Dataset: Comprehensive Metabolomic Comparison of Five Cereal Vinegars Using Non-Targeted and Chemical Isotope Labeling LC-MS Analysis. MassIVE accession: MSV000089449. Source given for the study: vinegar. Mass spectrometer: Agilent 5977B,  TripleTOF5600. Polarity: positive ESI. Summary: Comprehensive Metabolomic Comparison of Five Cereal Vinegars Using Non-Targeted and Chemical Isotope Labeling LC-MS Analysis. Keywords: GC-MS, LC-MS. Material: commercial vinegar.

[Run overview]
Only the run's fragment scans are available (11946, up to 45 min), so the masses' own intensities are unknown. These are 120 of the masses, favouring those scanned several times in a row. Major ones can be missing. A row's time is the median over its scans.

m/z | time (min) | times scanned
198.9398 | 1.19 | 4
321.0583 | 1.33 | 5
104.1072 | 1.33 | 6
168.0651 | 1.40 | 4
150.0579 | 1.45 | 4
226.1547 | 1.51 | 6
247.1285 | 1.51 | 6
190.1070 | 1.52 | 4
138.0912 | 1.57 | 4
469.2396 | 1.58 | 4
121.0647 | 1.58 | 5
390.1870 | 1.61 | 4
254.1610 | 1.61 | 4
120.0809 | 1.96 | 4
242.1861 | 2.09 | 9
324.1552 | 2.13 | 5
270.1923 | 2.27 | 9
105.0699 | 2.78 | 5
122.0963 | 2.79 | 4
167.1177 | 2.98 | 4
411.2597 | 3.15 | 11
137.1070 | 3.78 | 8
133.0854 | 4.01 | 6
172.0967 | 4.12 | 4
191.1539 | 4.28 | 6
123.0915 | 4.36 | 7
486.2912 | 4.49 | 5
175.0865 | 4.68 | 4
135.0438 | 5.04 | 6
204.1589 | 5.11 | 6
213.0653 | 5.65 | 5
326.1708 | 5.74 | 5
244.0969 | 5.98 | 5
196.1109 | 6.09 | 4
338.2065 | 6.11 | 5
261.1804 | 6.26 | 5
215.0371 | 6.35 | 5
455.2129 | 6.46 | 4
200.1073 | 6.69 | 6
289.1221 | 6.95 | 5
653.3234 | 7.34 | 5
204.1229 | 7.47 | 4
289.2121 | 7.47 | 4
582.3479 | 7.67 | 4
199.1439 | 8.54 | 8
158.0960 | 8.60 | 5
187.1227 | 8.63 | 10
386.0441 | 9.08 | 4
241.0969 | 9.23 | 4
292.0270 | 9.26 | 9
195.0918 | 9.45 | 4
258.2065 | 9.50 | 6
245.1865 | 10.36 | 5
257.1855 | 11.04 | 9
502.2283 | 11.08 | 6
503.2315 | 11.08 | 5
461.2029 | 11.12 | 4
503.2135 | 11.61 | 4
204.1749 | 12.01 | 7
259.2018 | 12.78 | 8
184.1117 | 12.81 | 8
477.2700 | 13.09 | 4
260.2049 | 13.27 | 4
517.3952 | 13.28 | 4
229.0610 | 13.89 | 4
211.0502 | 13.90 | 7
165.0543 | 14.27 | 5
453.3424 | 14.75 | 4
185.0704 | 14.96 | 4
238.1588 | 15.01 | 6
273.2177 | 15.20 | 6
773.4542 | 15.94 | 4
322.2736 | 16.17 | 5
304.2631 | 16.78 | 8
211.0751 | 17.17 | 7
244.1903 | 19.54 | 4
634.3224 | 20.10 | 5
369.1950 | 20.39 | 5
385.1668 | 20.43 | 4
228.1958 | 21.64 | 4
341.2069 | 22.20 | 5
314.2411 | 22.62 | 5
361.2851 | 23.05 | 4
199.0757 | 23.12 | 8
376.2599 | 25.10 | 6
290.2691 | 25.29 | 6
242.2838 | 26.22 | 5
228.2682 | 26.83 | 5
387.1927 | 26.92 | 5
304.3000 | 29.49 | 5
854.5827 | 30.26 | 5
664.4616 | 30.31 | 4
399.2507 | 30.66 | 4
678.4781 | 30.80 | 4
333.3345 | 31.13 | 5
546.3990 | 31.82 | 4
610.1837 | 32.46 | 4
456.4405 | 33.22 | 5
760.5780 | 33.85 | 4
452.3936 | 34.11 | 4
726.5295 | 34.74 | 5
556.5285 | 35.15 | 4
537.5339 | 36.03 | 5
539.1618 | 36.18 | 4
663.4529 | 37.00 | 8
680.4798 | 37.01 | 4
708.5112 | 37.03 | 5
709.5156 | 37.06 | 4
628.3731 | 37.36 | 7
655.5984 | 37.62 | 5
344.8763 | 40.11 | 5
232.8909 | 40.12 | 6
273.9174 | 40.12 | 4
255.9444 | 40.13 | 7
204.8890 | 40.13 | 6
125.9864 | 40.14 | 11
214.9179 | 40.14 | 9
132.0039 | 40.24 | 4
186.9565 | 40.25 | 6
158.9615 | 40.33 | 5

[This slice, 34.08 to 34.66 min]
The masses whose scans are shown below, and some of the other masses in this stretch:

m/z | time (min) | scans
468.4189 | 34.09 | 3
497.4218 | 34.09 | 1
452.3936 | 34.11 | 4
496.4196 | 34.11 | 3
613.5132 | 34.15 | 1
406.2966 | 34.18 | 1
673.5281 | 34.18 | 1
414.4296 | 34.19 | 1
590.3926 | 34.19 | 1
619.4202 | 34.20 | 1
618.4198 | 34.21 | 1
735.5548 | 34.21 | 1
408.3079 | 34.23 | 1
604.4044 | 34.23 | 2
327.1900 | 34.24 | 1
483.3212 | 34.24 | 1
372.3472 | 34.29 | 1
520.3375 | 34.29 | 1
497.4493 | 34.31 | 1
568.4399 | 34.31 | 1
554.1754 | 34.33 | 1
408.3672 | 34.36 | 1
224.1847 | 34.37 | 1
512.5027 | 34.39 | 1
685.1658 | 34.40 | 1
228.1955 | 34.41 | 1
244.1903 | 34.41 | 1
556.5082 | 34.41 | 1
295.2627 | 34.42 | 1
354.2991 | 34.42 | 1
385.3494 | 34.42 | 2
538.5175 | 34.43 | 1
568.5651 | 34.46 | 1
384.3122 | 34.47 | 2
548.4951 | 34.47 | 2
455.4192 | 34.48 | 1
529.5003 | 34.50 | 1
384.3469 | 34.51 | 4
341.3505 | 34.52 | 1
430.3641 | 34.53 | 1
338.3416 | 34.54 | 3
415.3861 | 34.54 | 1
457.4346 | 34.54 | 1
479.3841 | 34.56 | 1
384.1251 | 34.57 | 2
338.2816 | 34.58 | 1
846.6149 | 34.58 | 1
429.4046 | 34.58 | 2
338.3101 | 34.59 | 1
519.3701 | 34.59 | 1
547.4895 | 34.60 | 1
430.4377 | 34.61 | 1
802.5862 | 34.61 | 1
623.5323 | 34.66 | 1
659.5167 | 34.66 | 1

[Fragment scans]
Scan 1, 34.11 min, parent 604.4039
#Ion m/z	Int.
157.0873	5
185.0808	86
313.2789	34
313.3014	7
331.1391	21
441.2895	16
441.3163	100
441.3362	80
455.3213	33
Tentative composition C31H58NO10+. (p = 0.72).
Peaks:
  157.0873 = C8H13O3+
  185.0808 = C9H13O4+
  313.2789 = C22H35N+•
  331.1391 = C15H23O8+
  441.3362 = C29H45O3+
  455.3213 = C22H47O9+

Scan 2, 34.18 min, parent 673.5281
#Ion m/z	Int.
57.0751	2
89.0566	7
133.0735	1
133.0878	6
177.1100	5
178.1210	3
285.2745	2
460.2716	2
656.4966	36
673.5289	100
Tentative composition C34H74NO11+. The selected precursor is its M+1 isotope peak. (p = 0.51)

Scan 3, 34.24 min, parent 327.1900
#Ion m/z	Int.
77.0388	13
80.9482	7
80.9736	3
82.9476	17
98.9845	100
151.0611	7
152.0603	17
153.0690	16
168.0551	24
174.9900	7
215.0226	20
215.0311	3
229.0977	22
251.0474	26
Low-mass fragments fit 77.0388 C6H5+. No formula scored well. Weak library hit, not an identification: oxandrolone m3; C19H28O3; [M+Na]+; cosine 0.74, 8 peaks.

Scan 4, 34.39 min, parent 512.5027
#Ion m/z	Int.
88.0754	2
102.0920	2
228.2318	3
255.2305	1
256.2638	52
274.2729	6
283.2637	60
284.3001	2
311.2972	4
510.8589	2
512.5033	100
The ion is C32H66NO3+. (p = 0.99).
Peaks:
  228.2318 = C14H30NO+
  256.2638 = C16H34NO+
  274.2729 = C16H36NO2+
  283.2637 = C18H35O2+
  311.2972 = C20H39O2+
  512.5033 = C32H66NO3+ (precursor)

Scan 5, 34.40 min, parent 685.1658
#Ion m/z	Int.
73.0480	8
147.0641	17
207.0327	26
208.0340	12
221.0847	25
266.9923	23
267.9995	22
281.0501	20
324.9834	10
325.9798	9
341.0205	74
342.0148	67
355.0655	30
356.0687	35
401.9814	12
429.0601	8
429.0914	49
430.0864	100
Reads as siloxane background ion. (p = 0.95)

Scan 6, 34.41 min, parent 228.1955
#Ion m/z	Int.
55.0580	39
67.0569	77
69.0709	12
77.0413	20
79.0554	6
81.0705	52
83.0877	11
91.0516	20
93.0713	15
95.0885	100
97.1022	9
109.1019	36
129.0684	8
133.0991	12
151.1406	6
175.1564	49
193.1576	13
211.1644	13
The ion is C13H26NO2+. This scan alone may not settle the call. Some main peaks are unassigned, so the spectrum may be mixed.

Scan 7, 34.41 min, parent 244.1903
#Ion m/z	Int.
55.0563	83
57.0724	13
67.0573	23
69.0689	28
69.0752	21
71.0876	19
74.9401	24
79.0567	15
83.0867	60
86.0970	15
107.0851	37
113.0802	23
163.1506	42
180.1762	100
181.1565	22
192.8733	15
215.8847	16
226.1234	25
Ion C13H26NO3+, likely [M+H]+ of C13H25NO3; structure open. Some main peaks are unassigned, so the spectrum may be mixed.

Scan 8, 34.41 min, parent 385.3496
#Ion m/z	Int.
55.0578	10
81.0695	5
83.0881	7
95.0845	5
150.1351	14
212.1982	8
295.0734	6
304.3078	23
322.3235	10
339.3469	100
Tentative composition C23H46NO3+. The selected precursor is its M+1 isotope peak.

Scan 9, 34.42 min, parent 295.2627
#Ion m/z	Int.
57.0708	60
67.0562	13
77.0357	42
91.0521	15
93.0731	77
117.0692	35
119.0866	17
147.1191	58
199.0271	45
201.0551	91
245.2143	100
Tentative composition C19H35O2+.

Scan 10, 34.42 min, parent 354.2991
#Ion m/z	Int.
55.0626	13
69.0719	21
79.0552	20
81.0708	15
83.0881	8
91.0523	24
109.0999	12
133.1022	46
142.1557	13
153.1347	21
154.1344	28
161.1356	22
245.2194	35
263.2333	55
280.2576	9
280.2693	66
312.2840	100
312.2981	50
Low-mass fragments fit 133.1022 C10H13+, 81.0708 C6H9+, 79.0552 C6H7+. No formula scored well. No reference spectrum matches.

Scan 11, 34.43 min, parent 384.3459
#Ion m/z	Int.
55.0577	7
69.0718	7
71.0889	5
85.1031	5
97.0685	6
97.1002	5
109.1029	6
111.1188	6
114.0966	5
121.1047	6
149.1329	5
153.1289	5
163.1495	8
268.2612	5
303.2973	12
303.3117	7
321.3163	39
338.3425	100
Ion C23H46NO3+, likely [M+H]+ of C23H45NO3; structure open. This scan alone may not settle the call. (p = 0.85).
Peaks:
  149.1329 = C11H17+
  153.1289 = C10H17O+
  163.1495 = C12H19+
  321.3163 = C22H41O+ loss of CH5NO2
  338.3425 = C22H44NO+ loss of CH2O2
Ranked candidates for C23H45NO3 [M+H]+:
  11% 23-amino-23-oxotricosanoic acid, NC(=O)CCCCCCCCCCCCCCCCCCCCCC(=O)O
  89% none of these

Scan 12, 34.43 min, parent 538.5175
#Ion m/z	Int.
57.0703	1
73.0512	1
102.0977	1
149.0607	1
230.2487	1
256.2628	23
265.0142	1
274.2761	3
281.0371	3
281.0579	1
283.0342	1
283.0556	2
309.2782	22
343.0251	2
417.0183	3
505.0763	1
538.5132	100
Tentative formulas, best first: C34H68NO3+, score 0.75. If right, neutral C34H67NO3, [M+H]+. Assuming C34H68NO3+: assigned ions: 309.2782 C20H37O2+, 274.2761 C16H36NO2+, 256.2628 C16H34NO+, 57.0703 C4H9+. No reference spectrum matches.

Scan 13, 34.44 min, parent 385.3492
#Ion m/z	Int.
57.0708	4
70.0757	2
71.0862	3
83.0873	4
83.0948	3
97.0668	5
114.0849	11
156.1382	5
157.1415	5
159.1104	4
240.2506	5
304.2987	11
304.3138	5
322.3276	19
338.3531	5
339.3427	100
Tentative composition C23H46NO3+. The selected precursor is its M+1 isotope peak.

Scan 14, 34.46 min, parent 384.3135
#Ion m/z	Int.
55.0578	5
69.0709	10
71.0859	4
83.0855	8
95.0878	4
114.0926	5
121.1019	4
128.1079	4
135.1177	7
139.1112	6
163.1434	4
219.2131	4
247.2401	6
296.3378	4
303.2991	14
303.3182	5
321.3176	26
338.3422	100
Low-mass fragments fit 135.1177 C10H15+, 114.0926 C6H12NO+, 83.0855 C6H11+, 69.0709 C5H9+. No formula scored well. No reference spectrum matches.

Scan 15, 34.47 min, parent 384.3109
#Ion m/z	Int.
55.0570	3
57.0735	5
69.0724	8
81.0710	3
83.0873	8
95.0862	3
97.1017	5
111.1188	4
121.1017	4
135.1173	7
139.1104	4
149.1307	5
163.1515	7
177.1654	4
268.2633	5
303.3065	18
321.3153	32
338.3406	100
Low-mass fragments fit 135.1173 C10H15+, 97.1017 C7H13+. No formula scored well. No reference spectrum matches.

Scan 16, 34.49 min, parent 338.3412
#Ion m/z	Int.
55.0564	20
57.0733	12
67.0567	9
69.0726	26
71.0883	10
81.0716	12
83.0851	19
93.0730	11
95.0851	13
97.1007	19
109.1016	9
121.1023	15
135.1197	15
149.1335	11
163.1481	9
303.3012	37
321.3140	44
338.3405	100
The ion is C22H44NO+.

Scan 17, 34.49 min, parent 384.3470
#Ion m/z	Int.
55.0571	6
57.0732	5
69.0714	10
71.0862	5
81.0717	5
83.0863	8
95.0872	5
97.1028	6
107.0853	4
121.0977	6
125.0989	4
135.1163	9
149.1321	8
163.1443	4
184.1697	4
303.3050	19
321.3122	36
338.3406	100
Ion C23H46NO3+, likely [M+H]+ of C23H45NO3; structure open. (p = 0.94).
Peaks:
  71.0862 = C5H11+
  83.0863 = C6H11+
  135.1163 = C10H15+
  149.1321 = C11H17+
  303.3050 = C22H39+
  338.3406 = C22H44NO+ loss of CH2O2

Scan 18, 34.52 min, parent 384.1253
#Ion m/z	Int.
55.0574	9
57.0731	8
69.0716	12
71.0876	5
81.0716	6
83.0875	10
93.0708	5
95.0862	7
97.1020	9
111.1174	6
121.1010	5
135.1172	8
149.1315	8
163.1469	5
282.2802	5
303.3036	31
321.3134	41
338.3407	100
Low-mass fragments fit 135.1172 C10H15+, 121.1010 C9H13+, 111.1174 C8H15+, 97.1020 C7H13+, 95.0862 C7H11+, 93.0708 C7H9+. No formula scored well. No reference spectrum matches.

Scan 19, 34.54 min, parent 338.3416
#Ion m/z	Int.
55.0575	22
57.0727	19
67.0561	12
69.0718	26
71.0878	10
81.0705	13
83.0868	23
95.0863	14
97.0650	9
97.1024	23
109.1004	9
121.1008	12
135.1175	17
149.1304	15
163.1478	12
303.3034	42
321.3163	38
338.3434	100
Ion C22H44NO+, likely [M+H]+ of C22H43NO; structure open. (p = 0.97).
Peaks:
  81.0705 = C6H9+
  83.0868 = C6H11+
  95.0863 = C7H11+
  97.0650 = C6H9O+
  97.1024 = C7H13+
  109.1004 = C8H13+
  121.1008 = C9H13+
  135.1175 = C10H15+
  163.1478 = C12H19+
  303.3034 = C22H39+ loss of H2O + NH3
  321.3163 = C22H41O+ loss of NH3
  338.3434 = C22H44NO+ (precursor)

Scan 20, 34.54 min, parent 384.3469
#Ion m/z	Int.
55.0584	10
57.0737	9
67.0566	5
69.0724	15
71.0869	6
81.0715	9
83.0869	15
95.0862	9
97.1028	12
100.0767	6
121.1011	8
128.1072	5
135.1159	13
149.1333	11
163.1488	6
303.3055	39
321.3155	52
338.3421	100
Ion C23H46NO3+, likely [M+H]+ of C23H45NO3; structure open. (p = 0.96).
Peaks:
  71.0869 = C5H11+
  83.0869 = C6H11+
  95.0862 = C7H11+
  100.0767 = C5H10NO+
  121.1011 = C9H13+
  128.1072 = C7H14NO+
  149.1333 = C11H17+
  163.1488 = C12H19+
  303.3055 = C22H39+
  321.3155 = C22H41O+ loss of CH5NO2
  338.3421 = C22H44NO+ loss of CH2O2
Ranked candidates for C23H45NO3 [M+H]+:
  14% 23-amino-23-oxotricosanoic acid, NC(=O)CCCCCCCCCCCCCCCCCCCCCC(=O)O
  86% none of these

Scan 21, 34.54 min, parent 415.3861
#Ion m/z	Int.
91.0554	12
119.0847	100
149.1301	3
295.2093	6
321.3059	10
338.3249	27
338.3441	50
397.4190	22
Low-mass fragments fit 91.0554 C7H7+. Tentative formulas, best first: C24H51N2O3+, score 0.17. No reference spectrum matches.

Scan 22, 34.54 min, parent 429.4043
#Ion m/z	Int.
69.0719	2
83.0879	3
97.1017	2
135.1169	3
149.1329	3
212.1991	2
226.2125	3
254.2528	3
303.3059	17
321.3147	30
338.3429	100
The ion is C25H53N2O3+. (p = 0.97).
Peaks:
  303.3059 = C22H39+
  321.3147 = C22H41O+
  338.3429 = C22H44NO+ loss of C3H9NO2

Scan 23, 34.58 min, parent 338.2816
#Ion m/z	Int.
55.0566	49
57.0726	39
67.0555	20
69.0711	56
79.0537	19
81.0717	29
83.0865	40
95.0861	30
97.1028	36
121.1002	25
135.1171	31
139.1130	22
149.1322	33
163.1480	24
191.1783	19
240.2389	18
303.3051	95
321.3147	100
Low-mass fragments fit 163.1480 C12H19+, 149.1322 C11H17+, 139.1130 C9H15O+, 135.1171 C10H15+, 95.0861 C7H11+, 83.0865 C6H11+, 69.0711 C5H9+, 67.0555 C5H7+. No formula scored well. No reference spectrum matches.

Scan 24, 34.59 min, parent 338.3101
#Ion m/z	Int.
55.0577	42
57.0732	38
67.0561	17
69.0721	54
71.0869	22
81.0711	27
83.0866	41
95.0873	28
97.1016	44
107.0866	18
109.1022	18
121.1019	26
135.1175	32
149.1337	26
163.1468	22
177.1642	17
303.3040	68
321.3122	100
Low-mass fragments fit 135.1175 C10H15+, 121.1019 C9H13+, 109.1022 C8H13+, 107.0866 C8H11+, 97.1016 C7H13+, 83.0866 C6H11+, 81.0711 C6H9+. No formula scored well. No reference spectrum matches.

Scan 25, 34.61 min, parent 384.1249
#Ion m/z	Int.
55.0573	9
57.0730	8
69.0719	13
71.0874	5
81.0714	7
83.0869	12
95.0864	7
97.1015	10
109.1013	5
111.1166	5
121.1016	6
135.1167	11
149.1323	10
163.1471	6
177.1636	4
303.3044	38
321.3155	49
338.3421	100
Low-mass fragments fit 149.1323 C11H17+, 135.1167 C10H15+, 121.1016 C9H13+, 111.1166 C8H15+, 97.1015 C7H13+, 95.0864 C7H11+. No formula scored well. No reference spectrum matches.

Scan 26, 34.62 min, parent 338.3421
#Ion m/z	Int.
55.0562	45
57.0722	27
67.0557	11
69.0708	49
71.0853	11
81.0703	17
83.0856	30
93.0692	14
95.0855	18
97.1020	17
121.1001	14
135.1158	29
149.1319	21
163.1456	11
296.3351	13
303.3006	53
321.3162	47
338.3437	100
A weak lead: FA 22:1 amide, C22H43NO, [M+H]+.

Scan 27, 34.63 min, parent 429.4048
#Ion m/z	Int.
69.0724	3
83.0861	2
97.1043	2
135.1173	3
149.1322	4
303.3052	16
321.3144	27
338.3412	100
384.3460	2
The ion is C25H53N2O3+. (p = 0.97).
Peaks:
  303.3052 = C22H39+
  321.3144 = C22H41O+
  338.3412 = C22H44NO+ loss of C3H9NO2

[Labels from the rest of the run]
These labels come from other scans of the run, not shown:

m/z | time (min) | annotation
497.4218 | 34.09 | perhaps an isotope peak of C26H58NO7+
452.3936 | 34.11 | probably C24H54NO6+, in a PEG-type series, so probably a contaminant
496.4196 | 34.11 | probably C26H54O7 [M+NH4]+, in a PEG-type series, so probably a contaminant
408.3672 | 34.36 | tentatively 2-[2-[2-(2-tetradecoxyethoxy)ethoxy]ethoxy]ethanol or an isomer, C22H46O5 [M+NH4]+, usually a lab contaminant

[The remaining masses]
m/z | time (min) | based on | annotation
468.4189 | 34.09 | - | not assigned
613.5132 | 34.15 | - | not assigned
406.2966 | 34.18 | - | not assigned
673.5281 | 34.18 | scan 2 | perhaps an isotope peak of C34H74NO11+
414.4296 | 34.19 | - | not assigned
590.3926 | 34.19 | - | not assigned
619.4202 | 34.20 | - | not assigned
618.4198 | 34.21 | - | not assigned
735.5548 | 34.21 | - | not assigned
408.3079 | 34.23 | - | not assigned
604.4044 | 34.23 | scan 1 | tentatively C31H58NO10+
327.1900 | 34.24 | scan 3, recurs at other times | not assigned (perhaps background, or a peak's tail)
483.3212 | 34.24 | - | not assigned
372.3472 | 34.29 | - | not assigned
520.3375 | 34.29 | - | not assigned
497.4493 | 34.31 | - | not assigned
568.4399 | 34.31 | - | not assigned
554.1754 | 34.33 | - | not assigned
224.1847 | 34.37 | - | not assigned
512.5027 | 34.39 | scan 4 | C32H66NO3+
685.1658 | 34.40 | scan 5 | probably a siloxane background ion
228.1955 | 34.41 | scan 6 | probably C13H26NO2+ (the spectrum may be mixed)
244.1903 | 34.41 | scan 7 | probably C13H25NO3 [M+H]+ (the spectrum may be mixed)
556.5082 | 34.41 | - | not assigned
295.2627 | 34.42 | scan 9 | tentatively C19H35O2+
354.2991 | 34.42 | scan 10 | not assigned
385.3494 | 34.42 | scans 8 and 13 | perhaps an isotope peak of C23H46NO3+
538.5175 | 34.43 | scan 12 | not assigned
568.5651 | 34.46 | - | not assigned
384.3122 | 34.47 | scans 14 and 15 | not assigned
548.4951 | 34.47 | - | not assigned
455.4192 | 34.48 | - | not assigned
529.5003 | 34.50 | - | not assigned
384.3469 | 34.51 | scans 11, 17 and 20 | probably C23H45NO3 [M+H]+
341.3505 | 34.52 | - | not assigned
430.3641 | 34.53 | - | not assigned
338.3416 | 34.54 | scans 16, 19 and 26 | tentatively FA 22:1 amide, C22H43NO [M+H]+, usually a lab contaminant
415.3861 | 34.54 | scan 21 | not assigned
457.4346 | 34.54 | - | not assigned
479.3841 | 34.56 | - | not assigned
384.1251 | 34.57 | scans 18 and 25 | not assigned
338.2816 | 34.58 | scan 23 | not assigned
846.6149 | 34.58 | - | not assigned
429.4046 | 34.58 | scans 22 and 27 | C25H53N2O3+
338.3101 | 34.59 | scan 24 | not assigned
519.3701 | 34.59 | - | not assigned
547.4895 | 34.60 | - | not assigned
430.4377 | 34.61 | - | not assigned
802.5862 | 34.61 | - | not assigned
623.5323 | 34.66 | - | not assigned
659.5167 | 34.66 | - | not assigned